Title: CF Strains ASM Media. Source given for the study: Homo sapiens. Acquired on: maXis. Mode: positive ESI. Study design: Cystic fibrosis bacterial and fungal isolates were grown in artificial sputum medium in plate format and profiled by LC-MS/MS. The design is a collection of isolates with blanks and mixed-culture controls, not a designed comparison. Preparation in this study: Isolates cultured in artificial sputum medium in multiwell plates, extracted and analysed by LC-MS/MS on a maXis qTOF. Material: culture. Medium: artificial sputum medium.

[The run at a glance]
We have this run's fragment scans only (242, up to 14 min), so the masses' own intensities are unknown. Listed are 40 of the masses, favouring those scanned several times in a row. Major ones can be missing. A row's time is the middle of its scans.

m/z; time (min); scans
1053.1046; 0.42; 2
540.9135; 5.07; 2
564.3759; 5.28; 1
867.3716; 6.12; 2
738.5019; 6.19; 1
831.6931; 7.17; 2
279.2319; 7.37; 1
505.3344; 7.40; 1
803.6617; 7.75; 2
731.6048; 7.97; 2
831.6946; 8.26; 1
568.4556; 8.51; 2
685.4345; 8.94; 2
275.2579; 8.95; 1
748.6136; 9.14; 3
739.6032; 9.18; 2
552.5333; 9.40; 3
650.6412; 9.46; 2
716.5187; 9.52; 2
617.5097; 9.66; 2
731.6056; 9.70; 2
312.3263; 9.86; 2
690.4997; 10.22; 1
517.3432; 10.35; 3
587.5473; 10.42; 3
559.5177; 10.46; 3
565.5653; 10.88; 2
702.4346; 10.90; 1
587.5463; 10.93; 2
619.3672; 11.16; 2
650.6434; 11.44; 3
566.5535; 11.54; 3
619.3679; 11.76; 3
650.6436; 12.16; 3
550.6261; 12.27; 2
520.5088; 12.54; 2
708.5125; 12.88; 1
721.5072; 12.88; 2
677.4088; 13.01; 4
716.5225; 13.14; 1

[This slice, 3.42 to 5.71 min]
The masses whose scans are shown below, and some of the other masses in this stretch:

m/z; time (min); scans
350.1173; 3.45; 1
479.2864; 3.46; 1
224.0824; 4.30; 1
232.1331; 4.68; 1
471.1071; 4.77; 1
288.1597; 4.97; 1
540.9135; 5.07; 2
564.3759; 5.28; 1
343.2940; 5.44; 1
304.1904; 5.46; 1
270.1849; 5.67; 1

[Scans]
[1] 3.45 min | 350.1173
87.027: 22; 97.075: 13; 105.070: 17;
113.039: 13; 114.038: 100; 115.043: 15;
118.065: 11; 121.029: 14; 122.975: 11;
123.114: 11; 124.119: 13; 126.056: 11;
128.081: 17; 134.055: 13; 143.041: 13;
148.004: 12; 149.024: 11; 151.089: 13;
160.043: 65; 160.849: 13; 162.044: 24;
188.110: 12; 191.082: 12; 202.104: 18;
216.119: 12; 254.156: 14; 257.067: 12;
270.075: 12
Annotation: C16H20N3O4S+; most likely C16H19N3O4S as [M+H]+. No structure assigned. Confidence 1.00.
Peak formulas, by exact mass: m/z 87.027 C4H7S+; m/z 97.075 C5H9N2+; m/z 105.070 C8H9+; m/z 113.039 C9H5+; m/z 114.038 C5H8NS+; m/z 118.065 C8H8N+; m/z 121.029 C7H5O2+; m/z 122.975 C2H3O4S+; m/z 126.056 C6H8NO2+; m/z 128.081 C5H10N3O+; m/z 134.055 C3H8N3O3+; m/z 149.024 C8H5O3+; m/z 160.043 C6H10NO2S+; m/z 191.082 C10H11N2O2+; m/z 270.075 C15H12NO4+

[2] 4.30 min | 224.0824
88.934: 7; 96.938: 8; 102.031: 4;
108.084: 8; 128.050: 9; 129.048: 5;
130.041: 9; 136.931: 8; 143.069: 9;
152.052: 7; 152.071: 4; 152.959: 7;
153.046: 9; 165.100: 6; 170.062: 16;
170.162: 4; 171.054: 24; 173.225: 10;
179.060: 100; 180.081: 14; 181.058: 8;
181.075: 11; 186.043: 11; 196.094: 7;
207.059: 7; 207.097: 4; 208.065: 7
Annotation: [M+H]+ of C13H9N3O; best candidate, uncertain: phenazine-1-carboxamide, NC(=O)c1cccc2nc3ccccc3nc12. Confidence 0.63. Class: Diazanaphthalenes.
Peak formulas, by exact mass: m/z 128.050 C9H6N+; m/z 171.054 C10H7N2O+; m/z 179.060 C12H7N2+; m/z 181.075 C12H9N2+
Candidates for C13H9N3O [M+H]+, with the chance of each: 0.63 phenazine-1-carboxamide, NC(=O)c1cccc2nc3ccccc3nc12; 0.37 none of these

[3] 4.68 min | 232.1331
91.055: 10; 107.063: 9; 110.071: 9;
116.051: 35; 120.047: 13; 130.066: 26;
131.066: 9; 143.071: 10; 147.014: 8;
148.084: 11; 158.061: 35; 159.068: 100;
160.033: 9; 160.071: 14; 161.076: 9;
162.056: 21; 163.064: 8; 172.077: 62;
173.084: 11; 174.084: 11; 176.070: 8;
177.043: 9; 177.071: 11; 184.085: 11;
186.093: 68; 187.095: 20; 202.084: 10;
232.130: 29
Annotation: [M+H]+ of C14H17NO2; best candidate, uncertain: 1-hydroxy-2-pentylquinolin-4-one, CCCCCc1cc(=O)c2ccccc2n1O. Confidence 0.54. Class: Quinolines and derivatives.
Peak formulas, by exact mass: m/z 91.055 C7H7+; m/z 116.051 C8H6N+; m/z 130.066 C9H8N+; m/z 158.061 C10H8NO+; m/z 162.056 C9H8NO2+; m/z 172.077 C11H10NO+; m/z 176.070 C10H10NO2+; m/z 186.093 C12H12NO+
Candidates for C14H17NO2 [M+H]+, with the chance of each: 0.54 1-hydroxy-2-pentylquinolin-4-one, CCCCCc1cc(=O)c2ccccc2n1O; 0.46 none of these

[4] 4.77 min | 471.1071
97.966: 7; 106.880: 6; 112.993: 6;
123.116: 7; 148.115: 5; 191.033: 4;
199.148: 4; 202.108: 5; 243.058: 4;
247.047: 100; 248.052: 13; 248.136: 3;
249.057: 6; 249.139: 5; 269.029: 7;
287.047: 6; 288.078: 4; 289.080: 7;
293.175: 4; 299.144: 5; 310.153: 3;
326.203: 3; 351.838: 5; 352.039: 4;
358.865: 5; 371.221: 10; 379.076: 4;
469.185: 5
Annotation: Tentatively phenazine-1-carboxylic acid, O=C(O)c1cccc2nc3ccccc3nc12 or a related isomer (C13H8N2O2, [2M+Na]+). Another ion of the same compound would help confirm this. Confidence 0.63.

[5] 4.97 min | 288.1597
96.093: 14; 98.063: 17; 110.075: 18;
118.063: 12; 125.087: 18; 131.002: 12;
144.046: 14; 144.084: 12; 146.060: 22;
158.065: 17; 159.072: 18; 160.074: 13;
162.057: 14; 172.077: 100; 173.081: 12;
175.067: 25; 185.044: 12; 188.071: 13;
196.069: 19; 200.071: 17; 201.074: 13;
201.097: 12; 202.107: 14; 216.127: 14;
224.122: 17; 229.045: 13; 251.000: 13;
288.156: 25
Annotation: C17H22NO3+; most likely C17H21NO3 as [M+H]+. No structure assigned. Some main peaks are unassigned, so the spectrum may be mixed.

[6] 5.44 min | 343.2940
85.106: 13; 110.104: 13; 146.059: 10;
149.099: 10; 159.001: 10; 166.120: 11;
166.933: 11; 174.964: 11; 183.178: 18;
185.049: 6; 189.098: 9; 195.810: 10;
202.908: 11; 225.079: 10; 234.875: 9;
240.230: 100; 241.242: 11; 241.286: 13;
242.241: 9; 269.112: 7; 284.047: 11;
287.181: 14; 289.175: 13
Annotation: Ion formula probably C19H39N2O3+.

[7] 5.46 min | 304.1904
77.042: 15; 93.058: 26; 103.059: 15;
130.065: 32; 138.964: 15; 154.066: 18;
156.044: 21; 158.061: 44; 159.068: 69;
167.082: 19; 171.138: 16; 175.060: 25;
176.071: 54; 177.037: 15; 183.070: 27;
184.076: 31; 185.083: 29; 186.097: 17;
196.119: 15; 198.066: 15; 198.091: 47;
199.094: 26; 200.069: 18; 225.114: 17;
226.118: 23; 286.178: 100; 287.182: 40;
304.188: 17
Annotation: Ranked ion formulas (unconfirmed): C18H26NO3+ 0.91. The first would be C18H25NO3 as [M+H]+. Assuming C18H26NO3+: fragment formulas: 286.178 C18H24NO2+, 176.071 C10H10NO2+, 171.138 C10H19O2+, 158.061 C10H8NO+, 156.044 C10H6NO+, 154.066 C11H8N+, 130.065 C9H8N+. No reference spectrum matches.

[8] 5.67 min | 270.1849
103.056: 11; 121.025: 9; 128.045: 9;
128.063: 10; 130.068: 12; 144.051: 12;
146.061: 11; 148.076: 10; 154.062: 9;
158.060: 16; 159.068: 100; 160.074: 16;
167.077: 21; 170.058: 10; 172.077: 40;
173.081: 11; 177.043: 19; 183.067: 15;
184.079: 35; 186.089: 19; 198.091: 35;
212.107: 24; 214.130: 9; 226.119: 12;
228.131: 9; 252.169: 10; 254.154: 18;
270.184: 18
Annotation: C18H24NO+; most likely C18H23NO as [M+H]+. No structure assigned.

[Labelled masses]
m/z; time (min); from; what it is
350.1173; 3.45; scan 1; probably C16H19N3O4S [M+H]+
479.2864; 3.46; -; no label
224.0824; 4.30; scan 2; tentatively phenazine-1-carboxamide, C13H9N3O [M+H]+
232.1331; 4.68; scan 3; tentatively 1-hydroxy-2-pentylquinolin-4-one, C14H17NO2 [M+H]+
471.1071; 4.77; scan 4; tentatively phenazine-1-carboxylic acid or an isomer, C13H8N2O2 [2M+Na]+
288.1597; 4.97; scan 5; probably C17H21NO3 [M+H]+ (the spectrum may be mixed)
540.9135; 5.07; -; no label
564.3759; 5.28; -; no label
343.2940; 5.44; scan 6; tentatively C19H39N2O3+
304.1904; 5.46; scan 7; no label
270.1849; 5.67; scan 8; probably C18H23NO [M+H]+